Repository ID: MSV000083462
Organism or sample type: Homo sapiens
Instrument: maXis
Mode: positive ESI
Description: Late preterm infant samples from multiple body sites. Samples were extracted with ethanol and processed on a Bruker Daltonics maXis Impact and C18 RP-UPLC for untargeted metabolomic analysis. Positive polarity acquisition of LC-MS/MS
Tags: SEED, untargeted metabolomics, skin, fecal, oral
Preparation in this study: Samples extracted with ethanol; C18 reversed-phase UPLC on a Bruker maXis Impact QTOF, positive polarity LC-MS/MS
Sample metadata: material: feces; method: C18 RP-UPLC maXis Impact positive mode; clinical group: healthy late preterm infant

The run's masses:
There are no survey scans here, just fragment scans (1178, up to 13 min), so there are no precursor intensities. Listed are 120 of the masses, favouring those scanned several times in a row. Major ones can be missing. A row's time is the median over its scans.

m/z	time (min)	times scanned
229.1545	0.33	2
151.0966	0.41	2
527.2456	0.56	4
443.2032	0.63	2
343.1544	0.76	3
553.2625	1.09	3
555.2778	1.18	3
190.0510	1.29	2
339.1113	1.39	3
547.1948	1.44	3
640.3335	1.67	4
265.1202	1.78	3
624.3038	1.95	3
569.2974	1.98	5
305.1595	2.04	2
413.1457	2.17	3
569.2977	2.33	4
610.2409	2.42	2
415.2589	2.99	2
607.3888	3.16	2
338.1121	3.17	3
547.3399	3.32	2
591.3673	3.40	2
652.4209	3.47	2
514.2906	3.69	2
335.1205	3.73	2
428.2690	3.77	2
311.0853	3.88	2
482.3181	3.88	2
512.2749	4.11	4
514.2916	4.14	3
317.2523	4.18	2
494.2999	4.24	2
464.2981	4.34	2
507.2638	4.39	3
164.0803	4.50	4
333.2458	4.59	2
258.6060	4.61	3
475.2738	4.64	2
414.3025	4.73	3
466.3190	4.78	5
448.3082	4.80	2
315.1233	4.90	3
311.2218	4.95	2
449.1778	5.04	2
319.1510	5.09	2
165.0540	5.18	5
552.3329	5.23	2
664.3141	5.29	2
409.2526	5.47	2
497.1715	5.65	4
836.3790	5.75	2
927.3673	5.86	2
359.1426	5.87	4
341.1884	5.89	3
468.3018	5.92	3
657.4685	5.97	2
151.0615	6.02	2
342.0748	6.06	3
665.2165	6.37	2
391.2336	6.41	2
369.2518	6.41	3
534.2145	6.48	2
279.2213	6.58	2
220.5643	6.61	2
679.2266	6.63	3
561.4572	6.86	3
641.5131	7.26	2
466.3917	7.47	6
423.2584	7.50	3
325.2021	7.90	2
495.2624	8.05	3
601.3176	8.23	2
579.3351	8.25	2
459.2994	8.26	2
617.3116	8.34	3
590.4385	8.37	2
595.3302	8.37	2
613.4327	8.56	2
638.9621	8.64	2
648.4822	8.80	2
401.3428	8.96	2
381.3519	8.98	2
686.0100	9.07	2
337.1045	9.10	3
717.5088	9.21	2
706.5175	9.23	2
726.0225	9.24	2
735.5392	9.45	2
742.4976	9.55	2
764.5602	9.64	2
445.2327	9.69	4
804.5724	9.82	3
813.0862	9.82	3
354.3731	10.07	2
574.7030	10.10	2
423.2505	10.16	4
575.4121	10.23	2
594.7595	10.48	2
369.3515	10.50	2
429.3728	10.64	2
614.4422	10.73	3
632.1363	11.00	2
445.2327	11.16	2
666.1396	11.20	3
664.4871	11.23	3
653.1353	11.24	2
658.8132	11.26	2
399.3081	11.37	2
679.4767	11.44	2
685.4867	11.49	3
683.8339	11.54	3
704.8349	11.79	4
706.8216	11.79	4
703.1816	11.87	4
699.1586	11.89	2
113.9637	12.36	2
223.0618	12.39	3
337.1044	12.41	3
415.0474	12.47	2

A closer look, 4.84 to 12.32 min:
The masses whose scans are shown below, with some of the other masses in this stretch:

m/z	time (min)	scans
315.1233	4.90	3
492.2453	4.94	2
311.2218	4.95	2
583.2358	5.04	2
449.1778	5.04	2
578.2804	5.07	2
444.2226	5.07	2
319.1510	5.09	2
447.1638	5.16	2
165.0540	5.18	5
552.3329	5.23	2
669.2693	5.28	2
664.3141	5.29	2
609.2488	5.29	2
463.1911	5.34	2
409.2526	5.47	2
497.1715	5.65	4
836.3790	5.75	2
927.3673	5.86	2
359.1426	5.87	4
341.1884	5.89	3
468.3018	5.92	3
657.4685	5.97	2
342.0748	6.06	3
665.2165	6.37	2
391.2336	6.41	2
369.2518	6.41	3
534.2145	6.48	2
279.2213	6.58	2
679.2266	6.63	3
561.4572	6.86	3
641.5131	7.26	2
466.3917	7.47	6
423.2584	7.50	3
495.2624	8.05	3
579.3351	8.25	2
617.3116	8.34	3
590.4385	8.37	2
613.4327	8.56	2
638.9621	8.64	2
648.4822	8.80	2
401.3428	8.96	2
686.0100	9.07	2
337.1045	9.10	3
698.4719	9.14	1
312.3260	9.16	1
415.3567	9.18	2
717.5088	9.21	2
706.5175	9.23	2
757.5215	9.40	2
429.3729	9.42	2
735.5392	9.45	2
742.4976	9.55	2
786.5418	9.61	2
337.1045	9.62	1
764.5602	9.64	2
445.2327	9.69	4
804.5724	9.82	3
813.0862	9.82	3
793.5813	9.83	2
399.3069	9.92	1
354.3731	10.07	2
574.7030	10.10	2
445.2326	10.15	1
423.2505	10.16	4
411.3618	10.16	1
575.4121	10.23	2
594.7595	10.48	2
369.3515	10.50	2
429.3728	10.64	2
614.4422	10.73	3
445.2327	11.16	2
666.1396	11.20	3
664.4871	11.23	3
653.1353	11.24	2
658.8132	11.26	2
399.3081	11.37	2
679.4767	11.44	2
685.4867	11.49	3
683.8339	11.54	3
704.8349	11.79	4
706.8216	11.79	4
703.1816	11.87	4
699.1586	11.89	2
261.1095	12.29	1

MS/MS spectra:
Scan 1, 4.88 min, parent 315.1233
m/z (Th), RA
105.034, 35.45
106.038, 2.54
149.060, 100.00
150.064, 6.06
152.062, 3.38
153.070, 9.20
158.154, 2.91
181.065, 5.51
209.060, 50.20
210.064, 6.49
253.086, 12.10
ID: [M+H]+ of C18H18O5; best candidate, uncertain: Diethylene glycol dibenzoate, O=C(OCCOCCOC(=O)c1ccccc1)c1ccccc1. Class: Benzene and substituted derivatives.
Annotated peaks:
- 253.086 C16H13O3+ (C2H6O2 lost)
- 209.060 C14H9O2+
- 181.065 C13H9O+
- 153.070 C12H9+
- 149.060 C9H9O2+
- 105.034 C7H5O+
Chance of each structure for C18H18O5 [M+H]+:
- Diethylene glycol dibenzoate, O=C(OCCOCCOC(=O)c1ccccc1)c1ccccc1 52%
- O=C(OCCOCCO)c1ccc(C(=O)c2ccccc2)cc1 (in silico) 8%
- something else 40%

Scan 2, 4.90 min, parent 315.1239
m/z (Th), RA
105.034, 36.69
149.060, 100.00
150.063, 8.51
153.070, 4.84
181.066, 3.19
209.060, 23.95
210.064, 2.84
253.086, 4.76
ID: [M+H]+ of C18H18O5; best candidate, uncertain: Diethylene glycol dibenzoate, O=C(OCCOCCOC(=O)c1ccccc1)c1ccccc1. Class: Benzene and substituted derivatives.
Annotated peaks:
- 253.086 C16H13O3+ (C2H6O2 lost)
- 209.060 C14H9O2+
- 153.070 C12H9+
- 149.060 C9H9O2+
- 105.034 C7H5O+
Chance of each structure for C18H18O5 [M+H]+:
- Diethylene glycol dibenzoate, O=C(OCCOCCOC(=O)c1ccccc1)c1ccccc1 52%
- O=C(OCCOCCO)c1ccc(C(=O)c2ccccc2)cc1 (in silico) 8%
- something else 40%

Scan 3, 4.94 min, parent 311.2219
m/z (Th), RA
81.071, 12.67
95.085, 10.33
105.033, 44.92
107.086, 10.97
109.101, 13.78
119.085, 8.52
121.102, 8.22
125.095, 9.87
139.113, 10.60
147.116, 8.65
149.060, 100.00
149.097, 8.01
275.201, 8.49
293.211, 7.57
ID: Tentative composition C18H31O4+.
Annotated peaks:
- 293.211 C18H29O3+ (H2O lost)
- 275.201 C18H27O2+ (2 H2O lost)
- 149.097 C10H13O+
- 149.060 C9H9O2+
- 147.116 C11H15+
- 139.113 C9H15O+
- 125.095 C8H13O+
- 121.102 C9H13+
- 119.085 C9H11+
- 109.101 C8H13+
- 107.086 C8H11+
- 105.033 C7H5O+
- 95.085 C7H11+
- 81.071 C6H9+

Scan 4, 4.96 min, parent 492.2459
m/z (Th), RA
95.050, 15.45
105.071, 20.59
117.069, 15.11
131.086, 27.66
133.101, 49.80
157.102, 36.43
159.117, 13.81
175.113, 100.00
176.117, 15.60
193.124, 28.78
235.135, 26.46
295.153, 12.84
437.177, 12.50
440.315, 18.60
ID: Tentative composition C22H38NO11+.
Annotated peaks:
- 295.153 C16H23O5+
- 235.135 C14H19O3+
- 193.124 C12H17O2+
- 175.113 C12H15O+
- 159.117 C12H15+
- 157.102 C12H13+
- 133.101 C10H13+
- 131.086 C10H11+
- 117.069 C9H9+
- 105.071 C8H9+
- 95.050 C6H7O+

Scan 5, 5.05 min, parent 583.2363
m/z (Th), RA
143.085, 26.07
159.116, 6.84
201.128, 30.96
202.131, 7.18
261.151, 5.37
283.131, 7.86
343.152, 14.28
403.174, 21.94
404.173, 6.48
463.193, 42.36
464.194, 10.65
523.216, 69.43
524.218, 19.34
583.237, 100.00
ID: C26H40NaO13+; most likely C26H40O13 as [M+Na]+. No structure assigned.
Annotated peaks:
- 583.237 C26H40NaO13+ (precursor)
- 523.216 C24H36NaO11+ (C2H4O2 lost)
- 403.174 C20H28NaO7+
- 343.152 C18H24NaO5+
- 261.151 C16H21O3+

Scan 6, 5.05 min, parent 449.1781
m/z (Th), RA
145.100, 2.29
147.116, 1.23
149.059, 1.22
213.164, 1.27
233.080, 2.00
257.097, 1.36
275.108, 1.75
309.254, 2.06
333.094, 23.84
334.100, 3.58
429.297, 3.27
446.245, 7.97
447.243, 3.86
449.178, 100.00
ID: Tentative composition C21H30NaO9+. This scan alone may not settle the call.
Annotated peaks:
- 449.178 C21H30NaO9+ (precursor)
- 333.094 C15H18NaO7+

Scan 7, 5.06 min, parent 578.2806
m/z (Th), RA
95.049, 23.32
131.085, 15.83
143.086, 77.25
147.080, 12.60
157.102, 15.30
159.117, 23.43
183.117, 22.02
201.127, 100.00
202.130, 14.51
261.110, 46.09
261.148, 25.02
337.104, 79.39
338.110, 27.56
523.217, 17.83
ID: Elutes with scan 5, and the two masses fit one molecule, C26H40O13, as [M+Na]+ there and [M+NH4]+ here. That would make the ion C26H44NO13+.
Annotated peaks:
- 261.148 C16H21O3+
- 201.127 C14H17O+
- 183.117 C14H15+
- 159.117 C12H15+
- 157.102 C12H13+
- 147.080 C10H11O+
- 143.086 C11H11+
- 131.085 C10H11+
- 95.049 C6H7O+

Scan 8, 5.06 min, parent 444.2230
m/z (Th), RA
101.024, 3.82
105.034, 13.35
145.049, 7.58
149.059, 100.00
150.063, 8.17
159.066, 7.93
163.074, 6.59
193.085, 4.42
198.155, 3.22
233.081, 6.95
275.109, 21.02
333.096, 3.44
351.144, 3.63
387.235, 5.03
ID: C21H34NO9+; most likely C21H30O9 as [M+NH4]+. No structure assigned. This scan alone may not settle the call.
Annotated peaks:
- 233.081 C13H13O4+
- 193.085 C11H13O3+
- 163.074 C10H11O2+
- 159.066 C7H11O4+
- 149.059 C9H9O2+
- 145.049 C6H9O4+
- 105.034 C7H5O+

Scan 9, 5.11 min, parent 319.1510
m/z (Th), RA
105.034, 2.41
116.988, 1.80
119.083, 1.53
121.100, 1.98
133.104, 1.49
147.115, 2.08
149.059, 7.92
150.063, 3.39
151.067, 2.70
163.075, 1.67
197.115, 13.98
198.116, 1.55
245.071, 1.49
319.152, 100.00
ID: C16H24NaO5+; most likely C16H24O5 as [M+Na]+. No structure assigned. Class: Benzene and substituted derivatives. This scan alone may not settle the call.
Annotated peaks:
- 319.152 C16H24NaO5+ (precursor)
- 197.115 C9H18NaO3+
- 105.034 C7H5O+
Chance of each structure for C16H24O5 [M+Na]+:
- 2-[2-(2-propoxyethoxy)ethoxy]ethyl benzoate, CCCOCCOCCOCCOC(=O)c1ccccc1 (in silico) 11%
- 2-[2-(2-hydroxypropoxy)propoxy]propyl benzoate, CC(O)COC(C)COC(C)COC(=O)c1ccccc1 6%
- CC(CO)OCC(C)OCC(C)OC(=O)c1ccccc1 5%
- 2-[2-(2-propan-2-yloxyethoxy)ethoxy]ethyl benzoate, CC(C)OCCOCCOCCOC(=O)c1ccccc1 4%
- something else 74%

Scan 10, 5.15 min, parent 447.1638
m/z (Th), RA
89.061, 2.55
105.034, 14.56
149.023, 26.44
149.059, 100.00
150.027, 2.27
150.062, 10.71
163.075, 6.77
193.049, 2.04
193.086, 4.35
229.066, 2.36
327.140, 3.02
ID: Tentative composition C23H27O9+. Another ion of the same compound would help confirm this.
Annotated peaks:
- 193.086 C11H13O3+
- 163.075 C10H11O2+
- 149.059 C9H9O2+
- 149.023 C8H5O3+
- 105.034 C7H5O+

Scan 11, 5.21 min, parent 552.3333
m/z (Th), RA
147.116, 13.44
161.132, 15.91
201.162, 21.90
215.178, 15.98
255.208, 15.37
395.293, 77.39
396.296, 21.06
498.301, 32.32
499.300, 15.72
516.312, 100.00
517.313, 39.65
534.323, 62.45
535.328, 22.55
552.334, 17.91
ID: Tentative composition C30H50NO6S+. This scan alone may not settle the call.
Annotated peaks:
- 552.334 C30H50NO6S+ (precursor)
- 534.323 C30H48NO5S+ (H2O lost)
- 516.312 C30H46NO4S+ (2 H2O lost)
- 498.301 C30H44NO3S+ (3 H2O lost)
- 395.293 C27H39O2+
- 215.178 C16H23+
- 201.162 C15H21+
- 161.132 C12H17+
- 147.116 C11H15+

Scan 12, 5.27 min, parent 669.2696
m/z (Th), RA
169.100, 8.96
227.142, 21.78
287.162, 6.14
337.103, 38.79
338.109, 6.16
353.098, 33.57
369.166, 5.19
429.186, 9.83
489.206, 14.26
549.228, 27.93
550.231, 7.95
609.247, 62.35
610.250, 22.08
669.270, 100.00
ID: Tentative composition C30H46NaO15+. This scan alone may not settle the call.
Annotated peaks:
- 669.270 C30H46NaO15+ (precursor)
- 609.247 C28H42NaO13+ (C2H4O2 lost)
- 549.228 C26H38NaO11+
- 489.206 C24H34NaO9+
- 429.186 C22H30NaO7+
- 369.166 C20H26NaO5+

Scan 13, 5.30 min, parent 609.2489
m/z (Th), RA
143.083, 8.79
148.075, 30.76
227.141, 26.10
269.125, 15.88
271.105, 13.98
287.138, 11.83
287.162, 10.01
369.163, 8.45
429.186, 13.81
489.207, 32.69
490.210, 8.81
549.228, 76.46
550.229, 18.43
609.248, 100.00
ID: C28H42NaO13+; most likely C28H42O13 as [M+Na]+. No structure assigned. This scan alone may not settle the call.
Annotated peaks:
- 609.248 C28H42NaO13+ (precursor)
- 549.228 C26H38NaO11+ (C2H4O2 lost)
- 489.207 C24H34NaO9+
- 429.186 C22H30NaO7+
- 287.138 C10H23O9+
- 271.105 C9H19O9+
- 269.125 C10H21O8+
- 227.141 C14H20NaO+

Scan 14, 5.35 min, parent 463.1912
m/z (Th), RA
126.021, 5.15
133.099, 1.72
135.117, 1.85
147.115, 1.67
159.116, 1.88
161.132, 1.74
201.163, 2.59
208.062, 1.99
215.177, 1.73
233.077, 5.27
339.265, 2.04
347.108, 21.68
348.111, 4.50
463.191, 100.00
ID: Tentative composition C22H32NaO9+. This scan alone may not settle the call.
Annotated peaks:
- 463.191 C22H32NaO9+ (precursor)
- 347.108 C16H20NaO7+
- 233.077 C11H14NaO4+
- 135.117 C10H15+

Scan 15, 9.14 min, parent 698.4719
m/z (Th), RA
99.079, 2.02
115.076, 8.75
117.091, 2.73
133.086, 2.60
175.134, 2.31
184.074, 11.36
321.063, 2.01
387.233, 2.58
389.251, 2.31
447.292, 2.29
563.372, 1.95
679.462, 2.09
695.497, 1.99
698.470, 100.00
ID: Tentatively the lipid PC 30:4 (C38H68NO8P, [M+H]+). This scan alone may not settle the call.
Annotated peaks:
- 563.372 C29H56O8P+
- 387.233 C20H36O5P+
- 184.074 C5H15NO4P+
- 175.134 C9H19O3+
- 117.091 C6H13O2+
- 115.076 C6H11O2+
- 99.079 C6H11O+

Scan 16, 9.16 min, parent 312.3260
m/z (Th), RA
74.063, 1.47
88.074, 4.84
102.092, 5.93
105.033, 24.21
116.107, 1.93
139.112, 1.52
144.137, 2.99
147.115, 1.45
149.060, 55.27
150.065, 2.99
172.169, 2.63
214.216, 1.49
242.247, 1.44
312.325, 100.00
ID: C20H42NO+; most likely C20H41NO as [M+H]+. No structure assigned.

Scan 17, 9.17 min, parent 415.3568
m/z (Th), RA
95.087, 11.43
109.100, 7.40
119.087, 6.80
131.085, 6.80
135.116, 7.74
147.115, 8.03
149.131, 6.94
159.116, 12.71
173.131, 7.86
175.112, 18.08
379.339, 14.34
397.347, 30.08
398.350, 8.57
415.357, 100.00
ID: C28H47O2+; most likely C28H46O2 as [M+H]+. No structure assigned. Class: Steroids and steroid derivatives.
Annotated peaks:
- 415.357 C28H47O2+ (precursor)
- 397.347 C28H45O+ (H2O lost)
- 379.339 C28H43+ (2 H2O lost)
- 175.112 C12H15O+
- 173.131 C13H17+
- 159.116 C12H15+
- 149.131 C11H17+
- 135.116 C10H15+
- 131.085 C10H11+
- 119.087 C9H11+
- 109.100 C8H13+
- 95.087 C7H11+
Chance of each structure for C28H46O2 [M+H]+:
- CC(C)C(C)CCC(C)C1CCC2C3C(C=O)=C4CC(O)CCC4(C)C3CCC12C 17%
- 7-Ketocampesterol, CC(C)C(C)CCC(C)C1CCC2C3C(=O)C=C4CC(O)CCC4(C)C3CCC12C 12%
- CCC(CCCC1CCC2C3C(=O)C=C4CC(O)CCC4(C)C3CCC12C)C(C)C 3%
- something else 68%

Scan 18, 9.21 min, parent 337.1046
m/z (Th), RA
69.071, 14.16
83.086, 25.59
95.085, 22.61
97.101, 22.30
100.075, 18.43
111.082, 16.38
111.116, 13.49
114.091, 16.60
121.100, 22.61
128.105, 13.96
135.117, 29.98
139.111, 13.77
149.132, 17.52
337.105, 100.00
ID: Tentative composition C18H18NaO5+. This scan alone may not settle the call.

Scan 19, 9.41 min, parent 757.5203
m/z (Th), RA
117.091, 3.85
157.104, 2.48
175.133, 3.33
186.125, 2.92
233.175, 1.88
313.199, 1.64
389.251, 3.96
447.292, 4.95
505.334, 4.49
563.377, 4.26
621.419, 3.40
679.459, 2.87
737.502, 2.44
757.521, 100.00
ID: Tentative composition C43H75NaO7P+. Another ion of the same compound would help confirm this.
Annotated peaks:
- 757.521 C43H75NaO7P+ (precursor)
- 233.175 C12H25O4+
- 175.133 C9H19O3+
- 117.091 C6H13O2+

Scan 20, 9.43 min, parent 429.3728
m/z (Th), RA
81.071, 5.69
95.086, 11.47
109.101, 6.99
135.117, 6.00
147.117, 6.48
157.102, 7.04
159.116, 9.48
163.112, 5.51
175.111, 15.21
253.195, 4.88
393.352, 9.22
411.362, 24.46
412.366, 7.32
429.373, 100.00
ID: C29H49O2+; most likely C29H48O2 as [M+H]+. No structure assigned. Class: Steroids and steroid derivatives.
Annotated peaks:
- 429.373 C29H49O2+ (precursor)
- 411.362 C29H47O+ (H2O lost)
- 393.352 C29H45+ (2 H2O lost)
- 175.111 C12H15O+
- 163.112 C11H15O+
- 159.116 C12H15+
- 157.102 C12H13+
- 147.117 C11H15+
- 135.117 C10H15+
- 109.101 C8H13+
- 95.086 C7H11+
- 81.071 C6H9+
Chance of each structure for C29H48O2 [M+H]+:
- CCC(CCC(C)C1CCC2C3C(=O)C=C4CC(O)CCC4(C)C3CCC12C)C(C)C 29%
- CCC(CCC(C)C1CCC2C3C(C=O)=C4CC(O)CCC4(C)C3CCC12C)C(C)C 10%
- Stigmastane-3,6-dione, CCC(CCC(C)C1CCC2C3CC(=O)C4CC(=O)CCC4(C)C3CCC12C)C(C)C 5%
- CCC(CCC(C)C1CCC2C3C(=O)C(=O)C4CCCCC4(C)C3CCC12C)C(C)C 4%
- CCC(CCC(C)C1CCC2C3C(=O)C=C4CCC(O)CC4(C)C3CCC12C)C(C)C 3%
- something else 49%

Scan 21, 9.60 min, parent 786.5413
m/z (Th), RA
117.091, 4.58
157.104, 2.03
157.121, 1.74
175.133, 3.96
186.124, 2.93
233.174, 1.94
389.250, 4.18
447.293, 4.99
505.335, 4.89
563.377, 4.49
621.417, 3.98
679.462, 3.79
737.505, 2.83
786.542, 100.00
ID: Probably PC O-36:6, C44H78NO7P, as [M+Na]+. Another ion of the same compound would help confirm this.
Annotated peaks:
- 786.542 C44H78NNaO7P+ (precursor)
- 233.174 C12H25O4+
- 175.133 C9H19O3+
- 117.091 C6H13O2+

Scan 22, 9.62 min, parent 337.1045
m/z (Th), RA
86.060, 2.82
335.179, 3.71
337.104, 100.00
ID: Tentative composition C18H18NaO5+. This scan alone may not settle the call.

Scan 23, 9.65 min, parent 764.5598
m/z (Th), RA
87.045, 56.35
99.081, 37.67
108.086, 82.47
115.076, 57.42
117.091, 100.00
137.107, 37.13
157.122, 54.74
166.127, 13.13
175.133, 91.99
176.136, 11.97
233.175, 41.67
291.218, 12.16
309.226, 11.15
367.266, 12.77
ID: Appears at about the same time as scan 21, and together they fit one molecule, C44H78NO7P, as [M+Na]+ there and [M+H]+ here. The ion is then C44H79NO7P+.
Annotated peaks:
- 233.175 C12H25O4+
- 175.133 C9H19O3+
- 157.122 C9H17O2+
- 117.091 C6H13O2+
- 115.076 C6H11O2+
- 99.081 C6H11O+
- 87.045 C4H7O2+

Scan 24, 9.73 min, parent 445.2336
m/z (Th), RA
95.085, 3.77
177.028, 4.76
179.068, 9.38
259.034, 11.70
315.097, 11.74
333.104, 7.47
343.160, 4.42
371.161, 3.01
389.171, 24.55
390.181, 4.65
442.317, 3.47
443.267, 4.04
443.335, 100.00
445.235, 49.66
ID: Tentative composition C20H39NaO7P+.

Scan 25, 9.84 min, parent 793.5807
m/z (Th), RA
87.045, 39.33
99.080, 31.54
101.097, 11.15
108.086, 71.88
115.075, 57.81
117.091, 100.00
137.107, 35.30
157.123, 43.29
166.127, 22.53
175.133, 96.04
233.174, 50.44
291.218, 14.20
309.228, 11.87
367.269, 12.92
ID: Tentative composition C46H82O8P+. Another ion of the same compound would help confirm this.
Annotated peaks:
- 291.218 C15H31O5+
- 233.174 C12H25O4+
- 175.133 C9H19O3+
- 157.123 C9H17O2+
- 117.091 C6H13O2+
- 115.075 C6H11O2+
- 101.097 C6H13O+
- 99.080 C6H11O+
- 87.045 C4H7O2+

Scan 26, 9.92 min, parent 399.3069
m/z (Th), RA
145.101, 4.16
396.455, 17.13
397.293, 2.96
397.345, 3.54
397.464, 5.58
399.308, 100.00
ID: Tentative composition C28H40Na+. Another ion of the same compound would help confirm this.

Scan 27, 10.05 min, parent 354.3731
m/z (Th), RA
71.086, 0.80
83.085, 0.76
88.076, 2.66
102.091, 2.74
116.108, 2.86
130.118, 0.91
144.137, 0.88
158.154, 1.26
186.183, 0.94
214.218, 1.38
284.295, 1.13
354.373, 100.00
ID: Tentatively N-undecyldodecanamide, CCCCCCCCCCCNC(=O)CCCCCCCCCCC or a related isomer (C23H47NO, [M+H]+). Class: Fatty Acyls.
Annotated peaks:
- 354.373 C23H48NO+ (precursor)
- 284.295 C18H38NO+ (C5H10 lost)
- 214.218 C13H28NO+
- 158.154 C9H20NO+
- 144.137 C8H18NO+
- 116.108 C6H14NO+
- 102.091 C5H12NO+
- 88.076 C4H10NO+
- 83.085 C6H11+
- 71.086 C5H11+

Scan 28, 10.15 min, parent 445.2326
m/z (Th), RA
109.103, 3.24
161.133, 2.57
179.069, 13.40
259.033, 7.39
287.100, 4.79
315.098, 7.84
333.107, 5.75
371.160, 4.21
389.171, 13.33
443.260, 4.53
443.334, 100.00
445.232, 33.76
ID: Tentative composition C20H39NaO7P+. Much of the strong signal is not assigned to this ion.

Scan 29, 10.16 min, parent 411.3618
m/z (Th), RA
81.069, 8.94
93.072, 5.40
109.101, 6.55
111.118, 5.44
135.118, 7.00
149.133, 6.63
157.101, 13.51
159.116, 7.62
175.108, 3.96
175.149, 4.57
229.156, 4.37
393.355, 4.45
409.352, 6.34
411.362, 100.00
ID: Tentative composition C29H47O+.
Annotated peaks:
- 411.362 C29H47O+ (precursor)
- 393.355 C29H45+ (H2O lost)
- 175.149 C13H19+
- 159.116 C12H15+
- 157.101 C12H13+
- 149.133 C11H17+
- 135.118 C10H15+
- 111.118 C8H15+
- 109.101 C8H13+
- 93.072 C7H9+
- 81.069 C6H9+
Chance of each structure for C29H46O [M+H]+:
- CCC(=CCC(C)C)C(C)C1CCC2C3CC(=O)C4CC=CCC4(C)C3CCC12C 10%
- CC=C(CCC(C)C1CCC2C3CC(=O)C4CC=CCC4(C)C3CCC12C)C(C)C 9%
- C=C(CCC(C)C1CCC2C3CC=C4C(=C)C(O)CCC4(C)C3CCC12C)C(C)C 7%
- something else 74%

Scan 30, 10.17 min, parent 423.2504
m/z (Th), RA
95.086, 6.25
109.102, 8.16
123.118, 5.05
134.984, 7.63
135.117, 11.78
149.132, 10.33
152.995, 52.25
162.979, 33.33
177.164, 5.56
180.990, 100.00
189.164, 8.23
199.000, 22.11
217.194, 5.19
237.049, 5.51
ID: Tentatively dibutyl 2-dibutoxyphosphorylbutanedioate, CCCCOC(=O)CC(C(=O)OCCCC)P(=O)(OCCCC)OCCCC or a related isomer (C20H39O7P, [M+H]+).
Annotated peaks:
- 217.194 C16H25+
- 199.000 C4H8O7P+
- 189.164 C14H21+
- 180.990 C4H6O6P+
- 177.164 C13H21+
- 162.979 C4H4O5P+
- 152.995 C3H6O5P+
- 149.132 C11H17+
- 135.117 C10H15+
- 134.984 C3H4O4P+
- 123.118 C9H15+
- 109.102 C8H13+
- 95.086 C7H11+
Chance of each structure for C20H39O7P [M+H]+:
- dibutyl 2-dibutoxyphosphorylbutanedioate, CCCCOC(=O)CC(C(=O)OCCCC)P(=O)(OCCCC)OCCCC 36%
- (1,4-dioctoxy-1,4-dioxobutan-2-yl)phosphonic acid, CCCCCCCCOC(=O)CC(C(=O)OCCCCCCCC)P(=O)(O)O 13%
- something else 51%

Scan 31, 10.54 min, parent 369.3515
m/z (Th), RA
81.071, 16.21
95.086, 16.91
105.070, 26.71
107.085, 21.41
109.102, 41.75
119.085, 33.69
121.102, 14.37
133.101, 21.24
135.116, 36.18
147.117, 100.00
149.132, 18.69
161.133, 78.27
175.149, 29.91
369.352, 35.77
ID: Tentatively 5-beta-cholestan-3-beta,6-beta-diol, CC(C)CCCC(C)C1CCC2C3CC(O)C4CC(O)CCC4(C)C3CCC12C or a related isomer (C27H48O2, [M+H-2H2O]+). Class: Steroids and steroid derivatives.
Annotated peaks:
- 369.352 C27H45+ (precursor)
- 175.149 C13H19+
- 161.133 C12H17+
- 149.132 C11H17+
- 147.117 C11H15+
- 135.116 C10H15+
- 133.101 C10H13+
- 121.102 C9H13+
- 119.085 C9H11+
- 109.102 C8H13+
- 107.085 C8H11+
- 105.070 C8H9+
- 95.086 C7H11+
- 81.071 C6H9+

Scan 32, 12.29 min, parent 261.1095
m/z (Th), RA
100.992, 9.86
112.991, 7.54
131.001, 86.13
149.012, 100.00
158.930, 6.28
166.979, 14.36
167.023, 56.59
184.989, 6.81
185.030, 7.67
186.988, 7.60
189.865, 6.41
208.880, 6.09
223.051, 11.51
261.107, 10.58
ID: Likely calcium adduct ion: CaC7H22N2O4Na+.

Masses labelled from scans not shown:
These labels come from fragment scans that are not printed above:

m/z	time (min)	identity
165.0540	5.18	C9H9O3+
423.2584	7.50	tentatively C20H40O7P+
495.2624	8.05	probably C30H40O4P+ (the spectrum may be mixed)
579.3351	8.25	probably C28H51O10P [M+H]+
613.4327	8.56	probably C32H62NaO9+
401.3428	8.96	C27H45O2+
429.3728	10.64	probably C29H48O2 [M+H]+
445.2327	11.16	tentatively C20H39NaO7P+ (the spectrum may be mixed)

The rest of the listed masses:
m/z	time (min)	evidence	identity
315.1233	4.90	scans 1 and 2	tentatively Diethylene glycol dibenzoate, C18H18O5 [M+H]+, usually a lab contaminant
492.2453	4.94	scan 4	tentatively C22H38NO11+
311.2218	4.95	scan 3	tentatively C18H31O4+
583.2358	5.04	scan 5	probably C26H40O13 [M+Na]+
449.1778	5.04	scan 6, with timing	probably [M+Na]+ of the molecule that gives 444.2226 (C21H30O9)
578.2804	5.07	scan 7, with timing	probably [M+NH4]+ of the molecule that gives 583.2358 (C26H40O13)
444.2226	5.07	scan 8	probably C21H30O9 [M+NH4]+
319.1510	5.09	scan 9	probably C16H24O5 [M+Na]+
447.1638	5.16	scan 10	tentatively C23H27O9+
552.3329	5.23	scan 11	tentatively C30H50NO6S+
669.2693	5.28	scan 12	tentatively C30H46NaO15+
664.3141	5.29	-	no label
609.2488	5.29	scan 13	probably C28H42O13 [M+Na]+
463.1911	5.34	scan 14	tentatively C22H32NaO9+
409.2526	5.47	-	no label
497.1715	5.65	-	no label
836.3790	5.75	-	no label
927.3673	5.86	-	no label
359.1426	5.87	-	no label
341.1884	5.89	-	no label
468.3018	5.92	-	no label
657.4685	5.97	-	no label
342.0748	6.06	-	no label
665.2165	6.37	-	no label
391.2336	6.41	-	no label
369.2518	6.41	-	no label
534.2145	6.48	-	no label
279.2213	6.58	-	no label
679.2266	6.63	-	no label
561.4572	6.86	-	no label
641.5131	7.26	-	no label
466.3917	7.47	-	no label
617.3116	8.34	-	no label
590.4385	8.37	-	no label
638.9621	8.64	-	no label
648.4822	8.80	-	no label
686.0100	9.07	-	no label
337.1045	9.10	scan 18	tentatively C18H18NaO5+
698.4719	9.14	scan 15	tentatively PC 30:4, C38H68NO8P [M+H]+
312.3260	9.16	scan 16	probably C20H41NO [M+H]+
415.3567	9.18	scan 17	probably C28H46O2 [M+H]+
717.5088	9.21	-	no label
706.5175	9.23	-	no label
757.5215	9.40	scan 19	tentatively C43H75NaO7P+
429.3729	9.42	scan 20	probably C29H48O2 [M+H]+
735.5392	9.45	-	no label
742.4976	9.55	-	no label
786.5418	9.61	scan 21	likely PC O-36:6, C44H78NO7P [M+Na]+
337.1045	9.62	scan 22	tentatively C18H18NaO5+
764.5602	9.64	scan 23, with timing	probably [M+H]+ of the molecule that gives 786.5418 (likely PC O-36:6)
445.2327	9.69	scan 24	tentatively C20H39NaO7P+
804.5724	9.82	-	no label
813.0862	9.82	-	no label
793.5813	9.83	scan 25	tentatively C46H82O8P+
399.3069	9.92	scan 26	tentatively C28H40Na+
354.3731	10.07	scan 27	tentatively N-undecyldodecanamide or an isomer, C23H47NO [M+H]+
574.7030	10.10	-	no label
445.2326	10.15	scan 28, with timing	probably [M+Na]+ of the molecule that gives 423.2505 (tentatively dibutyl 2-dibutoxyphosphorylbutanedioate or an isomer), usually a lab contaminant
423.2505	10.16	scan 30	tentatively dibutyl 2-dibutoxyphosphorylbutanedioate or an isomer, C20H39O7P [M+H]+, usually a lab contaminant
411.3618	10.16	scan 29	tentatively C29H47O+
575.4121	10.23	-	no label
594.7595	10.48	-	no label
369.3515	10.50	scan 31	tentatively 5-beta-cholestan-3-beta,6-beta-diol or an isomer, C27H48O2 [M+H-2H2O]+
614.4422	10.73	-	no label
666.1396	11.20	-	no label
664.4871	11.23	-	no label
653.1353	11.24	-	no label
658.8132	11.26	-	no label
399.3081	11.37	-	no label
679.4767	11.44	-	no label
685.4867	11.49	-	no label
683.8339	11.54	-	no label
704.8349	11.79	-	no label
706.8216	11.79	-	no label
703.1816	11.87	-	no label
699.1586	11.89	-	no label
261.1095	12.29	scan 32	probably a calcium adduct ion

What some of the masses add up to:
- At 5.04 min, 2 masses probably come from one molecule, C26H40O13: 583.2358 [M+Na]+ and 578.2804 [M+NH4]+.
- At 5.07 min, 2 masses probably come from one molecule, C21H30O9: 444.2226 [M+NH4]+ and 449.1778 [M+Na]+.
- At 9.61 min, 2 masses probably come from one molecule, likely PC O-36:6 (C44H78NO7P): 786.5418 [M+Na]+ and 764.5602 [M+H]+.
- At 10.16 min, 2 masses probably come from one molecule, tentatively dibutyl 2-dibutoxyphosphorylbutanedioate or an isomer (C20H39O7P), usually a lab contaminant: 423.2505 [M+H]+ and 445.2326 [M+Na]+.